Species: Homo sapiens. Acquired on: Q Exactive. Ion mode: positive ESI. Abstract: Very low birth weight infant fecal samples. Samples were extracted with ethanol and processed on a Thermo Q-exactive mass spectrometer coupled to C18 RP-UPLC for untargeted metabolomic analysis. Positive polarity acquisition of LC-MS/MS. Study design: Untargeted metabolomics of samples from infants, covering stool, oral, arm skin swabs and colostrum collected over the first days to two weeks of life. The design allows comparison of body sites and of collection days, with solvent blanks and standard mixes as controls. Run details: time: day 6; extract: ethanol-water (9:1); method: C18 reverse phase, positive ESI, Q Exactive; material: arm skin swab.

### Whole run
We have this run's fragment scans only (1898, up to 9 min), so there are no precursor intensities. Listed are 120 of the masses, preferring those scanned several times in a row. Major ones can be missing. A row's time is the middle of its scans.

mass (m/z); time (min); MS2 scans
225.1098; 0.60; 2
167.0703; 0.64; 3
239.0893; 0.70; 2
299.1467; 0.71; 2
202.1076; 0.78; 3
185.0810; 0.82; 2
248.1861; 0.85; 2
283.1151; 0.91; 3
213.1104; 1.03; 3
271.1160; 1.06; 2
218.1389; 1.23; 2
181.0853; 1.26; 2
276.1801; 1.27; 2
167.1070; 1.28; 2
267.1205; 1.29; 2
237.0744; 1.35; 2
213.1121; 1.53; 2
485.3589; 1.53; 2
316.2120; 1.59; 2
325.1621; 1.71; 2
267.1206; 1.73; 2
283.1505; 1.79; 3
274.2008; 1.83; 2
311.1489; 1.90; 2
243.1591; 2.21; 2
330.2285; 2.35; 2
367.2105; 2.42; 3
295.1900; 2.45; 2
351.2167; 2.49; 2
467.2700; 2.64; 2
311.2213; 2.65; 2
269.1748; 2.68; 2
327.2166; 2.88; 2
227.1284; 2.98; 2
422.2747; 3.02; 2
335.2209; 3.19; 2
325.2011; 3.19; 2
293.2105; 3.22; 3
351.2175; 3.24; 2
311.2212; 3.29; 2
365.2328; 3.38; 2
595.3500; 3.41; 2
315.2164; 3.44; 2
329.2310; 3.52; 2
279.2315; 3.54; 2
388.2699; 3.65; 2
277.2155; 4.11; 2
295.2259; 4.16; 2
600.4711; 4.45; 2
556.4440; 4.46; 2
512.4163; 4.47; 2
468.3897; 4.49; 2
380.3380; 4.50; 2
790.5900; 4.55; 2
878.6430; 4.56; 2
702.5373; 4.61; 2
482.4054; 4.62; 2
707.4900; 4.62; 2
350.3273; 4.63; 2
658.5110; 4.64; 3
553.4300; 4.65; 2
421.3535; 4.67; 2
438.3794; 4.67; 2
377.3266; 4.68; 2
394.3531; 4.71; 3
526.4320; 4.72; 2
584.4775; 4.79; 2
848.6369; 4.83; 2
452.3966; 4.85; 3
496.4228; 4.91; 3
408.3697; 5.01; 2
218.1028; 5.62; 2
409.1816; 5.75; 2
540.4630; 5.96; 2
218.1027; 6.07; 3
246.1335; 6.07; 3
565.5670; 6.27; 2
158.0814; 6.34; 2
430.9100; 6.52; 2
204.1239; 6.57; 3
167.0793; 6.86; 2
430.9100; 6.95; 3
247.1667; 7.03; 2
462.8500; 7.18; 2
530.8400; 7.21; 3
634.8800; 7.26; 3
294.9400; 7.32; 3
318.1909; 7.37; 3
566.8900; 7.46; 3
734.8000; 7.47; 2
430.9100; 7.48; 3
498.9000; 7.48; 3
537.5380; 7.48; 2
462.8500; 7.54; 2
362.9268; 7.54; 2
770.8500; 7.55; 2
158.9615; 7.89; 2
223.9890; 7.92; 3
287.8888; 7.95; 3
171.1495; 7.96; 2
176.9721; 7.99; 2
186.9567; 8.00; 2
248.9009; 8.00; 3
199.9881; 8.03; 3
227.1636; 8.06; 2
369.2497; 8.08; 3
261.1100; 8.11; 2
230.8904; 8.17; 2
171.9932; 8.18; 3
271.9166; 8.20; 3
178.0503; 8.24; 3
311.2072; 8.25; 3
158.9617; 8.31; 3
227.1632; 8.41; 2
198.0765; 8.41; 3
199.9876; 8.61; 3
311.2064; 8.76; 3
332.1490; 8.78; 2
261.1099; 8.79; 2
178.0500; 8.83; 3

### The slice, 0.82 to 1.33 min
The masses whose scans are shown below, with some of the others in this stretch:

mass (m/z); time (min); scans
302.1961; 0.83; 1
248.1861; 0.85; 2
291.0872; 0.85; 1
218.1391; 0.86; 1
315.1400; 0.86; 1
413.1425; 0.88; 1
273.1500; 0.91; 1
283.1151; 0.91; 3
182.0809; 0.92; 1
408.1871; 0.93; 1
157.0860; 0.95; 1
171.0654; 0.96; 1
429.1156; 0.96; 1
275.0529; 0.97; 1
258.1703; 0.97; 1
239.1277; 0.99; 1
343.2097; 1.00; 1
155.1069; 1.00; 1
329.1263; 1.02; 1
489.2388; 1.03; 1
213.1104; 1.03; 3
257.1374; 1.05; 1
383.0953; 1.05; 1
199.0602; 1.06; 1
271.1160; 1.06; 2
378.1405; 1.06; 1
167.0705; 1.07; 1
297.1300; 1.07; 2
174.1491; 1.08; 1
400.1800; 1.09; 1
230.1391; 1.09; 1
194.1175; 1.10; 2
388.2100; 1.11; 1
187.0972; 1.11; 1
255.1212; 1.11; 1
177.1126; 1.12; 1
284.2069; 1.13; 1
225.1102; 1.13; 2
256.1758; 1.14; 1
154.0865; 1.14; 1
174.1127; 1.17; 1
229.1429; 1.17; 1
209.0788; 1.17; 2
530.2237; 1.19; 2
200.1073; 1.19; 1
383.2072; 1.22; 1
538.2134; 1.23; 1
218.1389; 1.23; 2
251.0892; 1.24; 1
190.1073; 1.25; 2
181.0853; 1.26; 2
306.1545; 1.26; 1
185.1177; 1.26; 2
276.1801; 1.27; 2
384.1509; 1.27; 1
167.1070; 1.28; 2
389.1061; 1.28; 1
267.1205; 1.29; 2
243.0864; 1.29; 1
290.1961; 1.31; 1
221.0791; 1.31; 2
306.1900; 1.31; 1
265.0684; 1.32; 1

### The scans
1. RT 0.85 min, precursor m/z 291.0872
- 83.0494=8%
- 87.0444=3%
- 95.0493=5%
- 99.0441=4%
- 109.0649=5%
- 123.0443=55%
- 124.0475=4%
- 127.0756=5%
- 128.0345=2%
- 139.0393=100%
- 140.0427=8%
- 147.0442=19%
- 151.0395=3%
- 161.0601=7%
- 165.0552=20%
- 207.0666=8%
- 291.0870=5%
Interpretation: epicatechin, C15H14O6, [M+H]+, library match (level 2). SMILES Oc1cc(O)c2c(c1)OC(c1ccc(O)c(O)c1)C(O)C2 Alternative with the same formula: 3`,4,4`,5,7-Pentahydroxyflavan (Oc1cc(O)c2c(c1)OC(c1ccc(O)c(O)c1)CC2O).
Peak assignments:
291.0870: C15H15O6+ (precursor)
207.0666: C11H11O4+ loss of C4H4O2
165.0552: C9H9O3+
161.0601: C10H9O2+
151.0395: C8H7O3+
147.0442: C9H7O2+
139.0393: C7H7O3+
123.0443: C7H7O2+
95.0493: C6H7O+

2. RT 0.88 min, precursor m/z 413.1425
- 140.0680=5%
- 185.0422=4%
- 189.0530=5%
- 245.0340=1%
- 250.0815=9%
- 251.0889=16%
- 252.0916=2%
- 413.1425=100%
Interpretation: Likely formula C17H26O10 ([M+Na]+, ion C17H26NaO10+). (p = 0.99).
Candidates for C17H26O10 [M+Na]+, with the chance of each:
COc1cc(CC(O)CO)cc(OC)c1OC1OC(CO)C(O)C(O)C1O (48%)
something else (52%)
Peak assignments:
413.1425: C17H26NaO10+ (precursor)
251.0889: C11H16NaO5+
250.0815: C11H15NaO5+•
189.0530: C9H10NaO3+
185.0422: C6H10NaO5+

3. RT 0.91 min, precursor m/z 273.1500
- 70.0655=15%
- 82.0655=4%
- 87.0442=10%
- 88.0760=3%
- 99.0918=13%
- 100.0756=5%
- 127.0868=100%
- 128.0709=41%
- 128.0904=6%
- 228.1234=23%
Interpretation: Small ions: 87.0442 C4H7O2+, 70.0655 C4H8N+. No confident formula. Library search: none.

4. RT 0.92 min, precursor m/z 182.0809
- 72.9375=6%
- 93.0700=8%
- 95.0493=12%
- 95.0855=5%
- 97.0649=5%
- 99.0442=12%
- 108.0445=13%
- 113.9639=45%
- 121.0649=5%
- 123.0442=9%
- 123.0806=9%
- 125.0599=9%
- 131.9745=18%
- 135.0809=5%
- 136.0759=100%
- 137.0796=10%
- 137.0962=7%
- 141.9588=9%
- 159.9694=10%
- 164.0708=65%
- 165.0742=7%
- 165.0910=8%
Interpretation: Likely formula C9H11NO3 ([M+H]+, ion C9H12NO3+). (p = 0.87).
Peak assignments:
164.0708: C9H10NO2+ loss of H2O
136.0759: C8H10NO+ loss of CH2O2
125.0599: C7H9O2+ loss of C2H3NO
123.0806: C8H11O+ loss of CHNO2
123.0442: C7H7O2+ loss of C2H5NO
121.0649: C8H9O+ loss of CH3NO2
108.0445: C6H6NO+ loss of C3H6O2
99.0442: C5H7O2+ loss of C4H5NO
97.0649: C6H9O+ loss of C3H3NO2
95.0855: C7H11+ loss of C2HNO3
95.0493: C6H7O+ loss of C3H5NO2
93.0700: C7H9+ loss of C2H3NO3

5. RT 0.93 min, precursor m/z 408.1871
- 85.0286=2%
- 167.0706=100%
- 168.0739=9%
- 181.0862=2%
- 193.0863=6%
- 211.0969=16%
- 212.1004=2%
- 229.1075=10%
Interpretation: Appears at about the same time as scan 2, and the two masses fit one molecule, C17H26O10, as [M+Na]+ there and [M+NH4]+ here. Tentatively COc1cc(CC(O)CO)cc(OC)c1OC1OC(CO)C(O)C(O)C1O or a related isomer (C17H26O10, [M+NH4]+). (p = 0.53).
Peak assignments:
229.1075: C11H17O5+
211.0969: C11H15O4+
193.0863: C11H13O3+
167.0706: C9H11O3+

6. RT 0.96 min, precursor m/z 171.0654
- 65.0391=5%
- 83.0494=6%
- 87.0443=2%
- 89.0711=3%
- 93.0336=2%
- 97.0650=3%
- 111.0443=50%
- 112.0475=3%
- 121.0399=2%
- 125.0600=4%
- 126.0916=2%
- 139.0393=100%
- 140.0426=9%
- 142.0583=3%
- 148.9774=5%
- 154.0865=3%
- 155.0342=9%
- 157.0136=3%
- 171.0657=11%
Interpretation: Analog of 2,6-Dimethoxy-4-methylphenol (COc1cc(C)cc(OC)c1O); mass difference +1.9793, +O -CH2. Likely C8H10O4, observed as [M+H]+. The scaffold is a hypothesis.
Peak assignments:
171.0657: C8H11O4+ (precursor)
139.0393: C7H7O3+ loss of CH4O
111.0443: C6H7O2+ loss of C2H4O2
93.0336: C6H5O+ loss of C2H6O3
83.0494: C5H7O+ loss of C3H4O3
65.0391: C5H5+

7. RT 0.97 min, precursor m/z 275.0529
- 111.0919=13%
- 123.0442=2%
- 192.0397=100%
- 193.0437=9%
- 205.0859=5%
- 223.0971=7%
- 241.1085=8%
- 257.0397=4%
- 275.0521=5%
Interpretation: Ion formula probably C12H12NaO6+. (p = 0.51).
Peak assignments:
275.0521: C12H12NaO6+ (precursor)
192.0397: C8H9NaO4+•

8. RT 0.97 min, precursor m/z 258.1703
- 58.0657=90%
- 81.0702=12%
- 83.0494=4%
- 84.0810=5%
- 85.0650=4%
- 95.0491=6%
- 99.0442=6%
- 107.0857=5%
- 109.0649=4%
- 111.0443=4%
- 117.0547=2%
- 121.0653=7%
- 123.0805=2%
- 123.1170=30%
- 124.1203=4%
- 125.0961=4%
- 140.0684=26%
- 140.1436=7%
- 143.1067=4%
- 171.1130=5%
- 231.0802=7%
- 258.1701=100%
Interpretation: Ion formula C13H24NO4+; adduct and structure open. (p = 0.99).
Peak assignments:
258.1701: C13H24NO4+ (precursor)
143.1067: C8H15O2+
140.1436: C9H18N+
125.0961: C8H13O+
123.1170: C9H15+
121.0653: C8H9O+
111.0443: C6H7O2+
109.0649: C7H9O+
107.0857: C8H11+
99.0442: C5H7O2+
95.0491: C6H7O+
85.0650: C5H9O+
84.0810: C5H10N+
83.0494: C5H7O+
81.0702: C6H9+
58.0657: C3H8N+

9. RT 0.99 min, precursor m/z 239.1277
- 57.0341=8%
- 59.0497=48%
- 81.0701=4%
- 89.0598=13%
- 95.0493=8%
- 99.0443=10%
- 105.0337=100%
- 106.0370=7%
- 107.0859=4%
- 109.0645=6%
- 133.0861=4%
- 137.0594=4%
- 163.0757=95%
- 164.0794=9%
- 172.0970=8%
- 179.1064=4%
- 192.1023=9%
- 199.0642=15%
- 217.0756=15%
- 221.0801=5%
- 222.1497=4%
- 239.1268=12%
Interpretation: Likely formula C13H18O4 ([M+H]+, ion C13H19O4+). (p = 0.95).
Candidates for C13H18O4 [M+H]+, with the chance of each:
1-(2-hydroxypropoxy)propan-2-yl benzoate, CC(O)COCC(C)OC(=O)c1ccccc1 (10%)
something else (90%)
Peak assignments:
239.1268: C13H19O4+ (precursor)
163.0757: C10H11O2+ loss of C3H8O2
137.0594: C8H9O2+
109.0645: C7H9O+
105.0337: C7H5O+
99.0443: C5H7O2+
95.0493: C6H7O+
89.0598: C4H9O2+
81.0701: C6H9+
59.0497: C3H7O+
57.0341: C3H5O+

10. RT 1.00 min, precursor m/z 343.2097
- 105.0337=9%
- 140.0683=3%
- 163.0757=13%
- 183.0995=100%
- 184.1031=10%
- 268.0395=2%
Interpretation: Ion formula C16H32NaO6+; adduct and structure open. (p = 0.97).
Peak assignments:
183.0995: C8H16NaO3+
163.0757: C10H11O2+
105.0337: C7H5O+

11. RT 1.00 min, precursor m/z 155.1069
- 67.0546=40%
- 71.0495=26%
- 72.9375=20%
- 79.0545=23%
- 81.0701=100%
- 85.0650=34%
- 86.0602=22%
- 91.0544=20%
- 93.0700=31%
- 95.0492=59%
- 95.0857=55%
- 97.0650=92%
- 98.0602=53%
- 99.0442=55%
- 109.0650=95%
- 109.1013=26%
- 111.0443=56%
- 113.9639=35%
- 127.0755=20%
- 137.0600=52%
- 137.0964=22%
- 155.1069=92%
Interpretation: Likely formula C9H14O2 ([M+H]+, ion C9H15O2+). (p = 0.94).
Candidates for C9H14O2 [M+H]+, with the chance of each:
4-methyloct-3-ene-2,7-dione, CC(=O)C=C(C)CCC(C)=O (6%)
3-methyloct-3-ene-2,7-dione, CC(=O)CCC=C(C)C(C)=O (6%)
something else (88%)
Peak assignments:
155.1069: C9H15O2+ (precursor)
137.0964: C9H13O+ loss of H2O
127.0755: C7H11O2+ loss of C2H4
111.0443: C6H7O2+ loss of C3H8
109.1013: C8H13+ loss of CH2O2
109.0650: C7H9O+ loss of C2H6O
99.0442: C5H7O2+ loss of C4H8
97.0650: C6H9O+ loss of C3H6O
95.0857: C7H11+ loss of C2H4O2
95.0492: C6H7O+ loss of C3H8O
93.0700: C7H9+ loss of C2H6O2
91.0544: C7H7+
85.0650: C5H9O+ loss of C4H6O
81.0701: C6H9+ loss of C3H6O2
79.0545: C6H7+ loss of C3H8O2
71.0495: C4H7O+ loss of C5H8O
67.0546: C5H7+ loss of C4H8O2

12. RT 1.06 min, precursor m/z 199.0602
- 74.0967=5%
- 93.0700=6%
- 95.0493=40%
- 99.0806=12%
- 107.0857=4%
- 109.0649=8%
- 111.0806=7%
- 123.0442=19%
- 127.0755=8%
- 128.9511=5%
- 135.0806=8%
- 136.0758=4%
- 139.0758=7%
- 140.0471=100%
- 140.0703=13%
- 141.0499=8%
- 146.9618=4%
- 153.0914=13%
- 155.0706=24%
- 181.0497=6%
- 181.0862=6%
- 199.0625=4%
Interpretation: Tentative: Syringic acid (C9H10O5, [M+H]+), C(=O)(O)c1cc(OC)c(O)c(OC)c1, or a close isomer.
Peak assignments:
199.0625: C9H11O5+ (precursor)
181.0497: C9H9O4+ loss of H2O
155.0706: C8H11O3+ loss of CO2
140.0471: C7H8O3+•
123.0442: C7H7O2+ loss of C2H4O3
95.0493: C6H7O+

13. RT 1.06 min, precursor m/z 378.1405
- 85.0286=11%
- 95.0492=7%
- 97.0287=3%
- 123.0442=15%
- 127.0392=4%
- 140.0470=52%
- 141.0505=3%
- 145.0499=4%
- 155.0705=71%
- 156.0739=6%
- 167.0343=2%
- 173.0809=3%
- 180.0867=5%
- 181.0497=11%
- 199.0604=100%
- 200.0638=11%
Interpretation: [M+NH4]+ of C15H20O10: Glucosyringic acid, COc1cc(C(=O)O)cc(OC)c1OC1OC(CO)C(O)C(O)C1O, or an isomer much like it. (p = 0.94). Likely class: Tannins.
Candidates for C15H20O10 [M+NH4]+, with the chance of each:
Glucosyringic acid, COc1cc(C(=O)O)cc(OC)c1OC1OC(CO)C(O)C(O)C1O (40%)
Benzoic acid + 1O, 2MeO, O-Hex, COc1cc(C(=O)OC2OC(CO)C(O)C(O)C2O)cc(OC)c1O (12%)
something else (48%)
Peak assignments:
199.0604: C9H11O5+
181.0497: C9H9O4+
180.0867: C6H14NO5+
155.0705: C8H11O3+
145.0499: C6H9O4+
140.0470: C7H8O3+•
123.0442: C7H7O2+
95.0492: C6H7O+
85.0286: C4H5O2+

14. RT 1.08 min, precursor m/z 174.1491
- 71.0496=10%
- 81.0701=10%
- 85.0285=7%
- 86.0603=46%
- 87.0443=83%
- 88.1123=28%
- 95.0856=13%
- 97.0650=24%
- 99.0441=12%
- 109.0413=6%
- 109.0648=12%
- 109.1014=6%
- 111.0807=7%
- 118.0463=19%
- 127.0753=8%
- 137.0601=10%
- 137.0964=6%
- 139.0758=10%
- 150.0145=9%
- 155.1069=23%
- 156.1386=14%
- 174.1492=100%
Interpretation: Likely formula C9H19NO2 ([M+H]+, ion C9H20NO2+). (p = 0.99).
Candidates for C9H19NO2 [M+H]+, with the chance of each:
4-(pentylamino)butanoic acid, CCCCCNCCCC(=O)O (37%)
4-(3-methylbutylamino)butanoic acid, CC(C)CCNCCCC(=O)O (5%)
4-(2-methylbutylamino)butanoic acid, CCC(C)CNCCCC(=O)O (4%)
something else (54%)
Peak assignments:
174.1492: C9H20NO2+ (precursor)
156.1386: C9H18NO+ loss of H2O
111.0807: C7H11O+
109.1014: C8H13+
97.0650: C6H9O+
95.0856: C7H11+
88.1123: C5H14N+ loss of C4H6O2
87.0443: C4H7O2+ loss of C5H13N
86.0603: C4H8NO+ loss of C5H12O
85.0285: C4H5O2+
81.0701: C6H9+
71.0496: C4H7O+

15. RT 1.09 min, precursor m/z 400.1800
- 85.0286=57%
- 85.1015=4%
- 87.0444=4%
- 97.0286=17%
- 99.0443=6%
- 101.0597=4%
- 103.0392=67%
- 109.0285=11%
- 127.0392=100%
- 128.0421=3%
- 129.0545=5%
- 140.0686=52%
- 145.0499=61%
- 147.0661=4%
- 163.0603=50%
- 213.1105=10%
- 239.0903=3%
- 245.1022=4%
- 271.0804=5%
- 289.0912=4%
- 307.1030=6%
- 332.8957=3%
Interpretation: Likely formula C15H26O11 ([M+NH4]+, ion C15H30NO11+). (p = 0.96).
Candidates for C15H26O11 [M+NH4]+, with the chance of each:
C=CCOC1OC(CO)C(OC2OC(CO)C(O)C(O)C2O)C(O)C1O (6%)
CC(CO)OC1OC(COC(=O)CC(C)(O)CC(=O)O)C(O)C(O)C1O (in silico) (5%)
C=CCOC1OC(COC2OC(CO)C(O)C(O)C2O)C(O)C(O)C1O (5%)
something else (84%)
Peak assignments:
307.1030: C12H19O9+
271.0804: C12H15O7+
163.0603: C6H11O5+
145.0499: C6H9O4+
129.0545: C6H9O3+
127.0392: C6H7O3+
109.0285: C6H5O2+
103.0392: C4H7O3+
101.0597: C5H9O2+
99.0443: C5H7O2+
97.0286: C5H5O2+
87.0444: C4H7O2+
85.0286: C4H5O2+

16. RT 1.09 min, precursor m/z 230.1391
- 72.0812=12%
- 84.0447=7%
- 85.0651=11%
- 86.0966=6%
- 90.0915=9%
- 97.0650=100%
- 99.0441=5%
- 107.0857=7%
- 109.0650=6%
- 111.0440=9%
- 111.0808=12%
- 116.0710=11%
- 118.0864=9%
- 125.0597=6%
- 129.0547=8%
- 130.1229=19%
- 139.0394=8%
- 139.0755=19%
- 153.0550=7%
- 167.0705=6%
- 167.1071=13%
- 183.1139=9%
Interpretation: Likely formula C11H16O4 ([M+NH4]+, ion C11H20NO4+). (p = 0.93).
Peak assignments:
167.1071: C10H15O2+ loss of CH5NO2
167.0705: C9H11O3+
153.0550: C8H9O3+
139.0755: C8H11O2+ loss of C3H9NO2
129.0547: C6H9O3+
125.0597: C7H9O2+
111.0808: C7H11O+
111.0440: C6H7O2+
109.0650: C7H9O+
107.0857: C8H11+
99.0441: C5H7O2+
97.0650: C6H9O+
85.0651: C5H9O+

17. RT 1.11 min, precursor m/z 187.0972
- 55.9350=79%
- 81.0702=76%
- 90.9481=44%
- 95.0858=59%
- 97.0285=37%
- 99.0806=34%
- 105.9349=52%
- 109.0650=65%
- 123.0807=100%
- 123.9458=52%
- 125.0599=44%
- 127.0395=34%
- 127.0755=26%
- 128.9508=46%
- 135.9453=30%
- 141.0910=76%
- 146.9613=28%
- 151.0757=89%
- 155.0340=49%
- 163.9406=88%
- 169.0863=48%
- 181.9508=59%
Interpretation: Ion formula C9H15O4+; adduct and structure open. May be an in-source fragment. (p = 0.98).
Peak assignments:
169.0863: C9H13O3+ loss of H2O
151.0757: C9H11O2+ loss of 2 H2O
141.0910: C8H13O2+ loss of CH2O2
127.0755: C7H11O2+ loss of C2H4O2
127.0395: C6H7O3+ loss of C3H8O
125.0599: C7H9O2+ loss of C2H6O2
123.0807: C8H11O+ loss of CH2O2 + H2O
109.0650: C7H9O+ loss of C2H6O3
99.0806: C6H11O+ loss of C3H4O3
97.0285: C5H5O2+ loss of C4H10O2
95.0858: C7H11+ loss of C2H4O4
81.0702: C6H9+

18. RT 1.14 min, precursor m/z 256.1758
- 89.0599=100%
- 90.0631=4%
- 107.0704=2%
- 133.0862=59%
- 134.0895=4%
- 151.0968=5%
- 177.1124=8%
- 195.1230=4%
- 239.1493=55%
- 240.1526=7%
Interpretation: C10H22O6, seen as [M+NH4]+; assigned to pentaethylene glycol, OCCOCCOCCOCCOCCO. (p = 0.91). Likely class: Organooxygen compounds.
Candidates for C10H22O6 [M+NH4]+, with the chance of each:
pentaethylene glycol, OCCOCCOCCOCCOCCO (91%)
something else (9%)
Peak assignments:
239.1493: C10H23O6+ loss of NH3
177.1124: C8H17O4+ (*CCOCCOCCOCCO)
151.0968: C6H15O4+ (*OCCOCCOCCO)
133.0862: C6H13O3+ (*CCOCCOCCO)
89.0599: C4H9O2+ (*CCOCCO)

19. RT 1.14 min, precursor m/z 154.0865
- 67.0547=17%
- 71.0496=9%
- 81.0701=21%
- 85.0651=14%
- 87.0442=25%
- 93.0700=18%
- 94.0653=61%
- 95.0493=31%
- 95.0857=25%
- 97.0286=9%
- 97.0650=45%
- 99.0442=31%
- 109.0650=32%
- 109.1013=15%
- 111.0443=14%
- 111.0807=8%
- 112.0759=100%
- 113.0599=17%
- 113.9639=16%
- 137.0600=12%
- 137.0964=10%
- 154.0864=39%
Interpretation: Ion formula C8H12NO2+; adduct and structure open. (p = 0.99).
Peak assignments:
154.0864: C8H12NO2+ (precursor)
137.0600: C8H9O2+ loss of NH3
113.0599: C6H9O2+ loss of C2H3N
112.0759: C6H10NO+ loss of C2H2O
111.0807: C7H11O+ loss of HNCO
111.0443: C6H7O2+ loss of C2H5N
109.0650: C7H9O+ loss of CH3NO
99.0442: C5H7O2+ loss of C3H5N
97.0650: C6H9O+ loss of C2H3NO
97.0286: C5H5O2+ loss of C3H7N
95.0857: C7H11+ loss of CHNO2
95.0493: C6H7O+ loss of C2H5NO
94.0653: C6H8N+ loss of C2H4O2
93.0700: C7H9+ loss of CH3NO2
87.0442: C4H7O2+ loss of C4H5N
85.0651: C5H9O+ loss of C3H3NO
81.0701: C6H9+ loss of C2H3NO2
71.0496: C4H7O+ loss of C4H5NO
67.0547: C5H7+ loss of C3H5NO2

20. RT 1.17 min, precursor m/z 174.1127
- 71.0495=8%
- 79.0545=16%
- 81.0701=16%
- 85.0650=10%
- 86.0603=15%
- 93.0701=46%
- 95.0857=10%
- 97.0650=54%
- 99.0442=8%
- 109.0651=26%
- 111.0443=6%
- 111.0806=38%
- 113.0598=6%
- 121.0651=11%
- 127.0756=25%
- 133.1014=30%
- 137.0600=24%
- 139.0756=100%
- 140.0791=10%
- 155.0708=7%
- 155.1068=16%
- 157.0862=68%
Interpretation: Likely formula C8H12O3 ([M+NH4]+, ion C8H16NO3+). (p = 0.96).
Peak assignments:
157.0862: C8H13O3+ loss of NH3
139.0756: C8H11O2+ loss of H2O + NH3
127.0756: C7H11O2+ loss of CH5NO
121.0651: C8H9O+ loss of 2 H2O + NH3
113.0598: C6H9O2+ loss of C2H7NO
111.0806: C7H11O+ loss of CH5NO2
111.0443: C6H7O2+
109.0651: C7H9O+
99.0442: C5H7O2+ loss of C3H9NO
97.0650: C6H9O+ loss of C2H7NO2
95.0857: C7H11+ loss of CH5NO3
93.0701: C7H9+
85.0650: C5H9O+ loss of C3H7NO2
81.0701: C6H9+ loss of C2H7NO3
79.0545: C6H7+
71.0495: C4H7O+

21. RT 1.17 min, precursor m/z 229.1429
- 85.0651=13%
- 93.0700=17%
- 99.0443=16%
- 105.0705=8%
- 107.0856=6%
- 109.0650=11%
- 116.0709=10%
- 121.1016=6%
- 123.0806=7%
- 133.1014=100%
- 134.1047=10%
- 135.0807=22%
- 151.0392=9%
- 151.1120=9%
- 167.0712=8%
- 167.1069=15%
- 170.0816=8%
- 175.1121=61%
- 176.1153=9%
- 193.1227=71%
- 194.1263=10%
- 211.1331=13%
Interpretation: Likely formula C12H20O4 ([M+H]+, ion C12H21O4+). (p = 0.96).
Peak assignments:
211.1331: C12H19O3+ loss of H2O
193.1227: C12H17O2+ loss of 2 H2O
175.1121: C12H15O+ loss of 3 H2O
167.1069: C10H15O2+ loss of C2H6O2
167.0712: C9H11O3+
151.1120: C10H15O+ loss of C2H6O3
135.0807: C9H11O+
133.1014: C10H13+
123.0806: C8H11O+
121.1016: C9H13+
109.0650: C7H9O+
107.0856: C8H11+
105.0705: C8H9+
99.0443: C5H7O2+
93.0700: C7H9+
85.0651: C5H9O+

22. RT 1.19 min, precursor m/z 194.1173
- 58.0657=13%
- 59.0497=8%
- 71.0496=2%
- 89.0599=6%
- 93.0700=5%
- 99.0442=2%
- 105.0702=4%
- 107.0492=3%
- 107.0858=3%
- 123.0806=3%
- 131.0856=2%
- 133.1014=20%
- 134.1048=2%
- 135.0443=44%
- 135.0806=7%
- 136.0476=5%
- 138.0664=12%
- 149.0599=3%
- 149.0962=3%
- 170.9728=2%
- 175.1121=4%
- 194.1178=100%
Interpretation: Ion formula C11H16NO2+; adduct and structure open. (p = 1.00).
Peak assignments:
194.1178: C11H16NO2+ (precursor)
149.0962: C10H13O+ loss of CH3NO
149.0599: C9H9O2+ loss of C2H7N
135.0806: C9H11O+ loss of C2H5NO
135.0443: C8H7O2+ loss of C3H9N
133.1014: C10H13+ loss of CH3NO2
131.0856: C10H11+ loss of CH5NO2
123.0806: C8H11O+ loss of C3H5NO
107.0858: C8H11+ loss of C3H5NO2
107.0492: C7H7O+ loss of C4H9NO
105.0702: C8H9+ loss of C3H7NO2
99.0442: C5H7O2+ loss of C6H9N
93.0700: C7H9+
71.0496: C4H7O+
59.0497: C3H7O+
58.0657: C3H8N+

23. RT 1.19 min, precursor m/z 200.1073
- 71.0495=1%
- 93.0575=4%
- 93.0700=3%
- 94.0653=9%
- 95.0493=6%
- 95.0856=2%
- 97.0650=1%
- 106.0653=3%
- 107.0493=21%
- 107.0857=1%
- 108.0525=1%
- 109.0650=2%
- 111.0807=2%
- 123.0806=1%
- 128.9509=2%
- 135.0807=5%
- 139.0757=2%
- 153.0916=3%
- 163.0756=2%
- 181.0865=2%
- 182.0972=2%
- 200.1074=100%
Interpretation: Likely formula C13H13NO ([M+H]+, ion C13H14NO+). (p = 0.98).
Peak assignments:
200.1074: C13H14NO+ (precursor)
182.0972: C13H12N+ loss of H2O
135.0807: C9H11O+ loss of C4H3N
123.0806: C8H11O+ loss of C5H3N
111.0807: C7H11O+ loss of C6H3N
109.0650: C7H9O+ loss of C6H5N
107.0857: C8H11+ loss of C5H3NO
107.0493: C7H7O+ loss of C6H7N
106.0653: C7H8N+ loss of C6H6O
97.0650: C6H9O+
95.0856: C7H11+
95.0493: C6H7O+
94.0653: C6H8N+
93.0700: C7H9+
93.0575: C6H7N+•
71.0495: C4H7O+

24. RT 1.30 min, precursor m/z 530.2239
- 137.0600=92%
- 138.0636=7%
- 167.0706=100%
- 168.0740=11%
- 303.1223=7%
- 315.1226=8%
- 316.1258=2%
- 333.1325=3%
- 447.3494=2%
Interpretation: Likely formula C24H32O12 ([M+NH4]+, ion C24H36NO12+). (p = 0.99).
Peak assignments:
303.1223: C17H19O5+
167.0706: C9H11O3+
137.0600: C8H9O2+

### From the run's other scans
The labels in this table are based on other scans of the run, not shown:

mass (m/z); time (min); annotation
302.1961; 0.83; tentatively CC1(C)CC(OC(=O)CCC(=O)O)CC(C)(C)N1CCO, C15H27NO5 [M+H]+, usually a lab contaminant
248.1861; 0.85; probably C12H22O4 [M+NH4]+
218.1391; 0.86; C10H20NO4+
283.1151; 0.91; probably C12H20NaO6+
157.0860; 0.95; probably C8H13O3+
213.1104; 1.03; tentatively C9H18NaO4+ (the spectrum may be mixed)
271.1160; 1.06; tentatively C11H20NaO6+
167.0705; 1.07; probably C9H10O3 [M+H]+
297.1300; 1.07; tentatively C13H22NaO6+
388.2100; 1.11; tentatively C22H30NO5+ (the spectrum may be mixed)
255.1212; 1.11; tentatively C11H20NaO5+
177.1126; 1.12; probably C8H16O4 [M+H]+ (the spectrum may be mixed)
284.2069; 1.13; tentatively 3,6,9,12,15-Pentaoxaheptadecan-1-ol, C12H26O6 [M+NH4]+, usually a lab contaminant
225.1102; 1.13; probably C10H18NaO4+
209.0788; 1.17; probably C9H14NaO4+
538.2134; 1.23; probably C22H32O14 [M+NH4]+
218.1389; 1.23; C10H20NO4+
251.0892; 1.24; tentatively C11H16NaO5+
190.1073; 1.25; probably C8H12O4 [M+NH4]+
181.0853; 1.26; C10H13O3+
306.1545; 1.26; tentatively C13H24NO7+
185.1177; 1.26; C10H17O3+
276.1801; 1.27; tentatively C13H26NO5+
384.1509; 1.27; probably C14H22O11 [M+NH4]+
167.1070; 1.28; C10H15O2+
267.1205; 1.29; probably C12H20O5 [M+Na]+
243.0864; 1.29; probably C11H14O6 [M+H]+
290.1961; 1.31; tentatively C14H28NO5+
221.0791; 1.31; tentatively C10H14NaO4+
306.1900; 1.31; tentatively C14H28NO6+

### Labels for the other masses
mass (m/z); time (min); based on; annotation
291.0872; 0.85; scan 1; putatively epicatechin or an isomer, C15H14O6 [M+H]+
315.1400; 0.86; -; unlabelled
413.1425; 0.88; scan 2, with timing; probably [M+Na]+ of the molecule that gives 408.1871 (tentatively COc1cc(CC(O)CO)cc(OC)c1OC1OC(CO)C(O)C(O)C1O or an isomer)
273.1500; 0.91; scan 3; unlabelled
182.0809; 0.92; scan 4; probably C9H11NO3 [M+H]+
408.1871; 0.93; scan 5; tentatively COc1cc(CC(O)CO)cc(OC)c1OC1OC(CO)C(O)C(O)C1O or an isomer, C17H26O10 [M+NH4]+
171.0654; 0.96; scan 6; probably C8H10O4 [M+H]+
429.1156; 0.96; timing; probably [M+K]+ of the molecule that gives 408.1871 (tentatively COc1cc(CC(O)CO)cc(OC)c1OC1OC(CO)C(O)C(O)C1O or an isomer)
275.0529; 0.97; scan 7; tentatively C12H12NaO6+
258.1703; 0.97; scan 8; C13H24NO4+
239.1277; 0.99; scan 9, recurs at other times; probably C13H18O4 [M+H]+ (perhaps background, or a peak's tail)
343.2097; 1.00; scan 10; C16H32NaO6+
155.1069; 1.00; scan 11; probably C9H14O2 [M+H]+
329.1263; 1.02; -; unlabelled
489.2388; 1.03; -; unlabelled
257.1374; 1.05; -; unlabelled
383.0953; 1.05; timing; probably [M+Na]+ of the molecule that gives 378.1405 (Glucosyringic acid or an isomer)
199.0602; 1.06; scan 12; tentatively Syringic acid or an isomer, C9H10O5 [M+H]+
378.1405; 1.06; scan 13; Glucosyringic acid or an isomer, C15H20O10 [M+NH4]+
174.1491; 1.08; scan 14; probably C9H19NO2 [M+H]+
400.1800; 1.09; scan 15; probably C15H26O11 [M+NH4]+
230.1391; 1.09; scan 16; probably C11H16O4 [M+NH4]+
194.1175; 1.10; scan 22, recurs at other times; C11H16NO2+ (perhaps background, or a peak's tail)
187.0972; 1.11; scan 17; C9H15O4+
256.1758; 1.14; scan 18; pentaethylene glycol, C10H22O6 [M+NH4]+, usually a lab contaminant
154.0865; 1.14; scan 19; C8H12NO2+
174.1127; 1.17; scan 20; probably C8H12O3 [M+NH4]+
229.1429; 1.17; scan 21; probably C12H20O4 [M+H]+
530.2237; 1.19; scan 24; probably C24H32O12 [M+NH4]+
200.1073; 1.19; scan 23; probably C13H13NO [M+H]+
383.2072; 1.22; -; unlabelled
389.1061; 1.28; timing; probably [M+Na]+ of the molecule that gives 384.1509 (C14H22O11)
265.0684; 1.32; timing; probably [M+Na]+ of the molecule that gives 243.0864 (C11H14O6)

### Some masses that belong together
- At 0.93 min, 3 masses probably come from one molecule, tentatively COc1cc(CC(O)CO)cc(OC)c1OC1OC(CO)C(O)C(O)C1O or an isomer (C17H26O10): 408.1871 [M+NH4]+, 413.1425 [M+Na]+ and 429.1156 [M+K]+.
- At 1.06 min, 2 masses probably come from one molecule, Glucosyringic acid or an isomer (C15H20O10): 378.1405 [M+NH4]+ and 383.0953 [M+Na]+.
- At 1.27 min, 2 masses probably come from one molecule, C14H22O11: 384.1509 [M+NH4]+ and 389.1061 [M+Na]+.
- At 1.29 min, 2 masses probably come from one molecule, C11H14O6: 243.0864 [M+H]+ and 265.0684 [M+Na]+.